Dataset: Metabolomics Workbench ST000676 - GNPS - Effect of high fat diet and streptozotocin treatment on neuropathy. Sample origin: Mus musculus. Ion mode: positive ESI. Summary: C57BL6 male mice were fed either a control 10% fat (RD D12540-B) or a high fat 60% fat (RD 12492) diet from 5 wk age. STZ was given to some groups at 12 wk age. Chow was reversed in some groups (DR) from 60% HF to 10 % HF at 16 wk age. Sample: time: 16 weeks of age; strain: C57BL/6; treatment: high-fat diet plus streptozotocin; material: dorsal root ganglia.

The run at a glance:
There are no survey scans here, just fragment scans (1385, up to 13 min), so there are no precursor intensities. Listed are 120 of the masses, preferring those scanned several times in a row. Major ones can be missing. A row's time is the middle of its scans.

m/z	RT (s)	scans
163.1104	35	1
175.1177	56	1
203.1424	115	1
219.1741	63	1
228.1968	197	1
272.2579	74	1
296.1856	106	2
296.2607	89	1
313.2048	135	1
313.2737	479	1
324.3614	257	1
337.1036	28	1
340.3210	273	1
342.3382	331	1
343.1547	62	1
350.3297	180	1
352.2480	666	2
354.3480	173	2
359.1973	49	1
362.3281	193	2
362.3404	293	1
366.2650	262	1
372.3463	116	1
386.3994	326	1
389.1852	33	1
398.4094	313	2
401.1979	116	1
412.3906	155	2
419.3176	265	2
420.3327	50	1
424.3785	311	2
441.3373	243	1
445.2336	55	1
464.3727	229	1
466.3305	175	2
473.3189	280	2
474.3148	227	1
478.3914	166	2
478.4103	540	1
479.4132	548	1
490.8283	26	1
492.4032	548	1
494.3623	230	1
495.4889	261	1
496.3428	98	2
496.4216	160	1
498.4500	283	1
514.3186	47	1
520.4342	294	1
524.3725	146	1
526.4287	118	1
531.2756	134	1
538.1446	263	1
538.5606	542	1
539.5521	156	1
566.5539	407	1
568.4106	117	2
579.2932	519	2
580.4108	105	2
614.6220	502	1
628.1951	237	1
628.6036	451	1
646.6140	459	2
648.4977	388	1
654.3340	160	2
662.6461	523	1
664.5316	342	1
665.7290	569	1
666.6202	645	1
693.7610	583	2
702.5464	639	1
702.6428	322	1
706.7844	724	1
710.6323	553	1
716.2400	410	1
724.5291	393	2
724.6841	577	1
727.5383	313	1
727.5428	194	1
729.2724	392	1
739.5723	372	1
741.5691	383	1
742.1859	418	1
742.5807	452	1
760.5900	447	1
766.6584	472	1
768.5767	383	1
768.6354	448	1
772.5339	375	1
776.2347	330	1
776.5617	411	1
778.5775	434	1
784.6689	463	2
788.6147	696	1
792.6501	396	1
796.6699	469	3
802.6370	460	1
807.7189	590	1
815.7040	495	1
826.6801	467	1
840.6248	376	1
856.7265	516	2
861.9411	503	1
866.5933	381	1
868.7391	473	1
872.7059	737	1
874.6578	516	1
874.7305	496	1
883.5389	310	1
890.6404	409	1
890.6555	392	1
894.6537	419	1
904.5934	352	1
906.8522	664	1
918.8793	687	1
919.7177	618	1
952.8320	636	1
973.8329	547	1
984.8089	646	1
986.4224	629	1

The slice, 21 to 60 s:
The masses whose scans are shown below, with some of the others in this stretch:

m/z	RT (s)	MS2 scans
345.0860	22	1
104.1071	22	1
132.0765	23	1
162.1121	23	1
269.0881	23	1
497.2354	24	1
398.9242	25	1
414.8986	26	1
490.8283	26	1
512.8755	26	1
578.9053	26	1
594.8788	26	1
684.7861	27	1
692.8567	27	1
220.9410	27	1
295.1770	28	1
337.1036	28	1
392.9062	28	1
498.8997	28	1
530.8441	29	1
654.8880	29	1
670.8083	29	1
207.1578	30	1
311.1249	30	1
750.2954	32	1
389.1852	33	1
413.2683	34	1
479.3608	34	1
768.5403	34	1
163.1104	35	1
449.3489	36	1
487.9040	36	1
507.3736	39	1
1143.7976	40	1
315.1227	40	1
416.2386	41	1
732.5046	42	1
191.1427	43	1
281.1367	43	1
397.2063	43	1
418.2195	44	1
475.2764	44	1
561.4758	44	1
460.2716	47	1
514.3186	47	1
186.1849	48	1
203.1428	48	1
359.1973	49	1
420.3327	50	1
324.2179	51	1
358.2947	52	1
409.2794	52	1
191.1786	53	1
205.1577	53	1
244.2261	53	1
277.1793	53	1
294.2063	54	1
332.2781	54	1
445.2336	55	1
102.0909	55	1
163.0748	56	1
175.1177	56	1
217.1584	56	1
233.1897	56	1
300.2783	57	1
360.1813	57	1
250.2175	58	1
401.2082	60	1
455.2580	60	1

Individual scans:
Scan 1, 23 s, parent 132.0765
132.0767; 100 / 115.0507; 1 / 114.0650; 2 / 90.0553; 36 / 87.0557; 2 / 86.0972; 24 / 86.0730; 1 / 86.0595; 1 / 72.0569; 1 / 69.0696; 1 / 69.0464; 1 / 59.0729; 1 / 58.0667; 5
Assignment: Best structure, with high confidence: Creatine, CN(CC(=O)O)C(=N)N (C4H9N3O2, [M+H]+). (p = 0.94). Likely class: Carboxylic acids and derivatives.
Possible structures for C4H9N3O2 [M+H]+ (probability): Creatine, CN(CC(=O)O)C(=N)N: 0.94 | none of these: 0.06
Assigned peaks: 87.0557 = C3H7N2O+ | 90.0553 = C3H8NO2+ | 132.0767 = precursor

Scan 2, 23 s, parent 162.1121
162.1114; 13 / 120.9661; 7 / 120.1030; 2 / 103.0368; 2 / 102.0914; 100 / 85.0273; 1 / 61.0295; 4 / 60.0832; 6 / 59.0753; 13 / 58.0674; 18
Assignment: The ion is C7H16NO3+. (p = 1.00).
Assigned peaks: 102.0914 = C5H12NO+ | 162.1114 = precursor

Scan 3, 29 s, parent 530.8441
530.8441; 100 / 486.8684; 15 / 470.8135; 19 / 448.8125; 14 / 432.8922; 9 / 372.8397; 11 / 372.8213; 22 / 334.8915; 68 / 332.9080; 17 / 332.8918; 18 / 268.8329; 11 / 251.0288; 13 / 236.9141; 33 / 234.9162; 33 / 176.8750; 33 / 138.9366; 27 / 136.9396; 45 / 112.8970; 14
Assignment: Likely inorganic or metal-containing ion. (p = 0.80)

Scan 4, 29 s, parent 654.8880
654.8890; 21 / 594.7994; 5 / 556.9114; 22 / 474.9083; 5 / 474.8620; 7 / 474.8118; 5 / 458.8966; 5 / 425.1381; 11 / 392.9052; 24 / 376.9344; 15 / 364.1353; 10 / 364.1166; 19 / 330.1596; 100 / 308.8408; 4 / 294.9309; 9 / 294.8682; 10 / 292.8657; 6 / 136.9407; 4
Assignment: Likely inorganic or metal-containing ion. (p = 0.65)

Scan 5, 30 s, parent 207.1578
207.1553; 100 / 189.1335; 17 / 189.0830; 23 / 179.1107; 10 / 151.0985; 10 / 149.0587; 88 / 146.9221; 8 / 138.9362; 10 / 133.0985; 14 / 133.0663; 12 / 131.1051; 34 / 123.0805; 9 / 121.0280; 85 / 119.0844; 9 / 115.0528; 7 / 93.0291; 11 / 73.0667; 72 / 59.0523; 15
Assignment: Unassigned.

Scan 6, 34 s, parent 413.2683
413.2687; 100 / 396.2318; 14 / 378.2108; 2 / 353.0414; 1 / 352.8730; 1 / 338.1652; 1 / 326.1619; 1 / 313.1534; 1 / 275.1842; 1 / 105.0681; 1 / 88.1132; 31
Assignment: Tentative composition C24H38NaO4+. Another ion of the same compound would help confirm this.

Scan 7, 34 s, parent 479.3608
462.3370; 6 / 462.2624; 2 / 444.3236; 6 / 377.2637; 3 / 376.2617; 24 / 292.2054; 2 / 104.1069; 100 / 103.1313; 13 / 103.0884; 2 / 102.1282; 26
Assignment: Ranked ion formulas (unconfirmed): C26H47N4O4+ 0.76. The first would be C26H46N4O4 as [M+H]+. Under C26H47N4O4+: peaks explained: 444.3236 C26H42N3O3+, 104.1069 C5H14NO+, 102.1282 C6H16N+.

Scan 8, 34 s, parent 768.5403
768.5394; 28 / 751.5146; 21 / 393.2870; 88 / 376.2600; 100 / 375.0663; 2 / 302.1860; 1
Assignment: [2M+NH4]+ of C21H33N3O3; best candidate, uncertain: CC(C)(C)C(=O)Nc1cc(NC(=O)C(C)(C)C)cc(NC(=O)C(C)(C)C)c1. Another ion of the same compound would help confirm this. (p = 0.61).
Assigned peaks: 376.2600 = C21H34N3O3+ | 751.5146 = C42H67N6O6+ | 768.5394 = precursor

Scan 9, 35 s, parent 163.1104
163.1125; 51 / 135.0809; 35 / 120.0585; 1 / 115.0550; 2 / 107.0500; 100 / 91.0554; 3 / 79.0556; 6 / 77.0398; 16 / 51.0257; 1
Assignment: By mass alone: 135.0809 C9H11O+.

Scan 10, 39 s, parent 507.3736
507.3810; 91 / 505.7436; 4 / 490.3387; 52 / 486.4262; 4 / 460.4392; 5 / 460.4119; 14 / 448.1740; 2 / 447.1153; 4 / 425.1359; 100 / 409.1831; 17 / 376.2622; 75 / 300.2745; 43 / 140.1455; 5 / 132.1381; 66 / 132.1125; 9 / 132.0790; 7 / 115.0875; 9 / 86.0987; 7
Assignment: By mass alone: 132.1381 C7H18NO+, 132.1125 C5H14N3O+.

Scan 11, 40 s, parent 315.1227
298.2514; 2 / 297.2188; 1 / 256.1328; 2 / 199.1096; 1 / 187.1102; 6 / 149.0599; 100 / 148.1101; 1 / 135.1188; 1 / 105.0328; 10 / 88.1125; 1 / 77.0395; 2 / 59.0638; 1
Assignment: [M+H]+ of C18H18O5, probably Diethylene glycol dibenzoate, O=C(OCCOCCOC(=O)c1ccccc1)c1ccccc1. (p = 0.89). Likely class: Benzene and substituted derivatives.
Possible structures for C18H18O5 [M+H]+ (probability): Diethylene glycol dibenzoate, O=C(OCCOCCOC(=O)c1ccccc1)c1ccccc1: 0.89 | none of these: 0.11
Assigned peaks: 105.0328 = C7H5O+ benzoyl | 149.0599 = C9H9O2+

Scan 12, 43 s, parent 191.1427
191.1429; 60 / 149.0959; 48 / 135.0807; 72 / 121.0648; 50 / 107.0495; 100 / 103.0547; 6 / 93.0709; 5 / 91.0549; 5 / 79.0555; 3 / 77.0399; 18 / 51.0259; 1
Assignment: The ion is C13H19O+. (p = 1.00).
Assigned peaks: 91.0549 = C7H7+ | 103.0547 = C8H7+ | 107.0495 = C7H7O+ | 121.0648 = C8H9O+ | 135.0807 = C9H11O+ | 149.0959 = C10H13O+ | 191.1429 = precursor

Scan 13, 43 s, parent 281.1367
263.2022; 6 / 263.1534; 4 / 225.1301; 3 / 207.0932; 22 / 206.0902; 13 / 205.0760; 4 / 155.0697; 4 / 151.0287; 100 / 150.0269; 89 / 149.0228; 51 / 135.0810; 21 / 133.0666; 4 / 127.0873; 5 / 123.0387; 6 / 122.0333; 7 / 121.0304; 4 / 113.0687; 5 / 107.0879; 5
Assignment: By mass alone: 127.0873 C6H11N2O+.

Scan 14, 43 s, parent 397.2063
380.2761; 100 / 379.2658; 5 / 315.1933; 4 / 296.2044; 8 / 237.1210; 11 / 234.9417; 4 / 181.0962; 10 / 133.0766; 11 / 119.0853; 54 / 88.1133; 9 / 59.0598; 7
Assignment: By mass alone: 119.0853 C9H11+, 59.0598 C2H7N2+.

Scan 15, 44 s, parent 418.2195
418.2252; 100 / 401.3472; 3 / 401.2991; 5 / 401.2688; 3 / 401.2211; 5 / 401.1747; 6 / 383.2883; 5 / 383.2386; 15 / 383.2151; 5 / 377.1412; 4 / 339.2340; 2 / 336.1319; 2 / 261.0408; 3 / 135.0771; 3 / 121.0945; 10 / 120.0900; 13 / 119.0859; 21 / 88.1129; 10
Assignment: By mass alone: 119.0859 C9H11+, 88.1129 C5H14N+.

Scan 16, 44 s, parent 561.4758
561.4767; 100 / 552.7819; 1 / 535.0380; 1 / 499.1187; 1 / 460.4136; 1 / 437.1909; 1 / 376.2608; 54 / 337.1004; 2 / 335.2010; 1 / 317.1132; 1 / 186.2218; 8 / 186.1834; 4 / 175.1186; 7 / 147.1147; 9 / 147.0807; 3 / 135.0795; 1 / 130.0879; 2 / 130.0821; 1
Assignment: Ranked ion formulas (unconfirmed): C33H61N4O3+ 0.23.

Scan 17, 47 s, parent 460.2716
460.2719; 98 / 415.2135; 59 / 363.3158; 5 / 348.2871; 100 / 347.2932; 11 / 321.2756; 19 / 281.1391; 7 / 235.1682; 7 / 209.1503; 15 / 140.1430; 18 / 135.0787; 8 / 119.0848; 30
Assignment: Tentative composition C26H38NO6+. This scan alone may not settle the call.

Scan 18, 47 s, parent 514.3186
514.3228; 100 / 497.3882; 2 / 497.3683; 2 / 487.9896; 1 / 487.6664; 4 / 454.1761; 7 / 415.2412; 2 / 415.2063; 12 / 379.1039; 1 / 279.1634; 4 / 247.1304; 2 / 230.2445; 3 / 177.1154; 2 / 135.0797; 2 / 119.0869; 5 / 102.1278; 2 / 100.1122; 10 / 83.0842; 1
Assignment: By mass alone: 102.1278 C6H16N+, 100.1122 C6H14N+.

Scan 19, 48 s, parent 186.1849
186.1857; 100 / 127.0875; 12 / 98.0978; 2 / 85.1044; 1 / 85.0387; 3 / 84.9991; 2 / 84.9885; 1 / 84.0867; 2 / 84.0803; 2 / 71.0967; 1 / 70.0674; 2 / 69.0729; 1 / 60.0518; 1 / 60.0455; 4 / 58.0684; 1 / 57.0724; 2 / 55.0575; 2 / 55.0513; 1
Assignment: By mass alone: 84.0803 C5H10N+.

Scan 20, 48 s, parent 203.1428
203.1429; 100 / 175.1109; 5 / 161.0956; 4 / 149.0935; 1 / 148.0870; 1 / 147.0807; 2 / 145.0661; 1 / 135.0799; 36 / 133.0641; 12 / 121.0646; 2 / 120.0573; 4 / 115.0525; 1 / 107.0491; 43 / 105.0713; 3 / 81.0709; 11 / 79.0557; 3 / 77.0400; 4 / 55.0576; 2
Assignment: The ion is C14H19O+. (p = 1.00).
Assigned peaks: 107.0491 = C7H7O+ | 121.0646 = C8H9O+ | 133.0641 = C9H9O+ | 135.0799 = C9H11O+ | 161.0956 = C11H13O+ | 175.1109 = C12H15O+ | 203.1429 = precursor

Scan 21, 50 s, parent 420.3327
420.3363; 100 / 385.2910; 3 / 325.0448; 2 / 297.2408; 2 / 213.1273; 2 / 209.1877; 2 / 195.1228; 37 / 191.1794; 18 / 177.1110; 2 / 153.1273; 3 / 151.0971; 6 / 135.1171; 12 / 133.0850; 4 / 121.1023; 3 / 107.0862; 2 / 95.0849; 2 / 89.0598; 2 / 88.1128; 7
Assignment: Ranked ion formulas (unconfirmed): C22H46NO6+ 0.61. Under C22H46NO6+: peaks explained: 213.1273 C15H17O+, 195.1228 C8H19O5+, 191.1794 C14H23+, 153.1273 C10H17O+, 151.0971 C6H15O4+, 135.1171 C10H15+, 107.0862 C8H11+, 95.0849 C7H11+.

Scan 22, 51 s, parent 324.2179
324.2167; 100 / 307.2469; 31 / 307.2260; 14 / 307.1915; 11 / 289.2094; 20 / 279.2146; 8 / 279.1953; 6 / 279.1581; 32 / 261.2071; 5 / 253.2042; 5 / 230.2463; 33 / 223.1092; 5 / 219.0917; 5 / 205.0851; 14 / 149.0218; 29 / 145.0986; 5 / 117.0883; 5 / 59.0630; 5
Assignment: Tentative composition C18H30NO4+.

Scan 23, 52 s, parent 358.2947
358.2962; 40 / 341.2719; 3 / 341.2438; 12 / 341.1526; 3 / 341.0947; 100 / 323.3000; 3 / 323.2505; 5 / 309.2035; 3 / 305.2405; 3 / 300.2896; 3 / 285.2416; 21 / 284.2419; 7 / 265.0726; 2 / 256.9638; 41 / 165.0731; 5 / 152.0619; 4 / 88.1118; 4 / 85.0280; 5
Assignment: Tentative composition C20H40NO4+. This scan alone may not settle the call. Some main peaks are unassigned, so the spectrum may be mixed.

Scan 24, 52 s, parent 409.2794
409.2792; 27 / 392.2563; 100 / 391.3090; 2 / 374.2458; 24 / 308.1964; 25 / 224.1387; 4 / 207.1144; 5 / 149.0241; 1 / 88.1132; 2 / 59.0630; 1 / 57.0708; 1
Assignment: Tentative composition C21H37N4O4+. (p = 0.89).
Possible structures for C21H33N3O4 [M+NH4]+ (probability): CC(C)(C)C(=O)Nc1cc(NC(=O)C(C)(C)C)c(O)c(NC(=O)C(C)(C)C)c1 (in silico): 0.17 | none of these: 0.83
Assigned peaks: 308.1964 = C16H26N3O3+ | 392.2563 = C21H34N3O4+ | 409.2792 = precursor

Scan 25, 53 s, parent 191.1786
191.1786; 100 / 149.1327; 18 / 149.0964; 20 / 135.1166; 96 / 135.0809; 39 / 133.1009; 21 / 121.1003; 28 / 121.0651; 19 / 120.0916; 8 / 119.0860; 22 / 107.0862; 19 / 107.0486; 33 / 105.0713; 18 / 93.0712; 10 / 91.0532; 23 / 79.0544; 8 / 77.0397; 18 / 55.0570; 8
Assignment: By mass alone: 149.1327 C11H17+, 135.1166 C10H15+, 133.1009 C10H13+, 121.1003 C9H13+, 119.0860 C9H11+, 107.0862 C8H11+, 91.0532 C7H7+, 79.0544 C6H7+.

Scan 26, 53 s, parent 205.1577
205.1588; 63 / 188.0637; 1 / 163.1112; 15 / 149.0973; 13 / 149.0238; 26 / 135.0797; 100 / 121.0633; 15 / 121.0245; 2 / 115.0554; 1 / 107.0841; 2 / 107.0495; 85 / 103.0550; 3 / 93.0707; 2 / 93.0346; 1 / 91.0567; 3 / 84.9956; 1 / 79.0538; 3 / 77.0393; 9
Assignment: The ion is C14H21O+. (p = 1.00).
Assigned peaks: 77.0393 = C6H5+ | 107.0495 = C7H7O+ | 135.0797 = C9H11O+ | 163.1112 = C11H15O+ | 205.1588 = precursor

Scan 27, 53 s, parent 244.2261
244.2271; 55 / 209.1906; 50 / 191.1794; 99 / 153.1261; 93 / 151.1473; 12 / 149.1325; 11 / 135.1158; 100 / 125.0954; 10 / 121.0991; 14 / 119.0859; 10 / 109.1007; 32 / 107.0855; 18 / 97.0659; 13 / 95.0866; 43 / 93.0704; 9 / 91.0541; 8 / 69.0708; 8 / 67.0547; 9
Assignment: The ion is C14H30NO2+.

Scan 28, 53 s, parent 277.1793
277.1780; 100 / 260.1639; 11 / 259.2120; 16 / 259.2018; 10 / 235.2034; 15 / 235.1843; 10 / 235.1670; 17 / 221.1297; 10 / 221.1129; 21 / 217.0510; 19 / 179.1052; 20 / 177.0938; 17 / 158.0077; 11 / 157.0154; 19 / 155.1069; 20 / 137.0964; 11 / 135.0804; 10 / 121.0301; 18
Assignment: Tentative composition C17H25O3+. This scan alone may not settle the call.

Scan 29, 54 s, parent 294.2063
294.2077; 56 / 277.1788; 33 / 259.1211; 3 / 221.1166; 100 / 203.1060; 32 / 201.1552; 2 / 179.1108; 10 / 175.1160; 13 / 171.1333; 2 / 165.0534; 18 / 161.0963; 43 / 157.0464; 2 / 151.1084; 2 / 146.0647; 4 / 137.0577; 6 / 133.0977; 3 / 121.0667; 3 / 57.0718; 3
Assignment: The ion is C17H28NO3+. This scan alone may not settle the call. (p = 0.97).
Assigned peaks: 161.0963 = C11H13O+ | 221.1166 = C13H17O3+ | 277.1788 = C17H25O3+ | 294.2077 = precursor

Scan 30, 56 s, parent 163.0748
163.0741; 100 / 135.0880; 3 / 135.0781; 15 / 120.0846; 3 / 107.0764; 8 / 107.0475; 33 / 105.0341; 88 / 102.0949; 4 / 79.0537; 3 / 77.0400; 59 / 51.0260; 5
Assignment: The ion is C10H11O2+. This scan alone may not settle the call.

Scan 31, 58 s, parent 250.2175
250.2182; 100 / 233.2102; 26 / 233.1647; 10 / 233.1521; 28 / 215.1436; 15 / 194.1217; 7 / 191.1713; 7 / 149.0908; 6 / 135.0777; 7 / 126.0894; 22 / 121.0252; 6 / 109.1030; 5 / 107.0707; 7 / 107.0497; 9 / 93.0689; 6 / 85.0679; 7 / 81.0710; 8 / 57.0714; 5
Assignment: By mass alone: 107.0497 C7H7O+.

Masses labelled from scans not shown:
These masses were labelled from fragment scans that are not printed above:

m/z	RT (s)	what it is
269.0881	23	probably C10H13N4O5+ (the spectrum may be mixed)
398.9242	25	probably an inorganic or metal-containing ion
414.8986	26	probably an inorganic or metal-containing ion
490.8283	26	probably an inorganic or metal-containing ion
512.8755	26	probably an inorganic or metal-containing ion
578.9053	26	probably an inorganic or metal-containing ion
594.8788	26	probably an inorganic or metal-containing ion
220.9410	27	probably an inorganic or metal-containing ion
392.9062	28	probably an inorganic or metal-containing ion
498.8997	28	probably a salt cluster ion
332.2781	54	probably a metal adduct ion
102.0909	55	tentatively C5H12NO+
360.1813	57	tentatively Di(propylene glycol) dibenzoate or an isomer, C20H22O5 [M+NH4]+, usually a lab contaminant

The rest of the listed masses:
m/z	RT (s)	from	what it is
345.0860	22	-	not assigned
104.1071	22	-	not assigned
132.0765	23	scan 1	Creatine, C4H9N3O2 [M+H]+
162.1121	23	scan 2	C7H16NO3+
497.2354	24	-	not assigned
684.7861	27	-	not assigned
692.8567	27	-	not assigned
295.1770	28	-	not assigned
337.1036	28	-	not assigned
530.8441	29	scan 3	probably an inorganic or metal-containing ion
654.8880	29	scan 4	probably an inorganic or metal-containing ion
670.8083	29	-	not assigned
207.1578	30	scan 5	not assigned
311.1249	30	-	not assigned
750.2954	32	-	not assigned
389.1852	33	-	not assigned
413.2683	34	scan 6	tentatively C24H38NaO4+
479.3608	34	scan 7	not assigned
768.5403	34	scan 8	tentatively CC(C)(C)C(=O)Nc1cc(NC(=O)C(C)(C)C)cc(NC(=O)C(C)(C)C)c1, C21H33N3O3 [2M+NH4]+, usually a lab contaminant
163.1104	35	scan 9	not assigned
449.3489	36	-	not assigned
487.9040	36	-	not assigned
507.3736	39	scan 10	not assigned
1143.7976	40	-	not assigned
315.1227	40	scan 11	likely Diethylene glycol dibenzoate, C18H18O5 [M+H]+, usually a lab contaminant
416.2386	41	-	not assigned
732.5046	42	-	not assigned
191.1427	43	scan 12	C13H19O+
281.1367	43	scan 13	not assigned
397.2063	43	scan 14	not assigned
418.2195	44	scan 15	not assigned
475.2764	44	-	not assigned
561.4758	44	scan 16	not assigned
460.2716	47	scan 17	tentatively C26H38NO6+
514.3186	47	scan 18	not assigned
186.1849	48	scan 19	not assigned
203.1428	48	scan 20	C14H19O+
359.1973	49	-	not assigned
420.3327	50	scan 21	not assigned
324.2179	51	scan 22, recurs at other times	tentatively C18H30NO4+ (perhaps background, or a peak's tail)
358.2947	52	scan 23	tentatively C20H40NO4+ (the spectrum may be mixed)
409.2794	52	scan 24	tentatively C21H37N4O4+
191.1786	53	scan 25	not assigned
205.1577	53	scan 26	C14H21O+
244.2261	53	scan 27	probably C14H30NO2+
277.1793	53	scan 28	tentatively C17H25O3+
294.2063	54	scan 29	probably C17H28NO3+
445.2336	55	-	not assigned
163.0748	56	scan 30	probably C10H11O2+
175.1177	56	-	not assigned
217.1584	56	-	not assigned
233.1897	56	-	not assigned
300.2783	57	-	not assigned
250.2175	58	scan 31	not assigned
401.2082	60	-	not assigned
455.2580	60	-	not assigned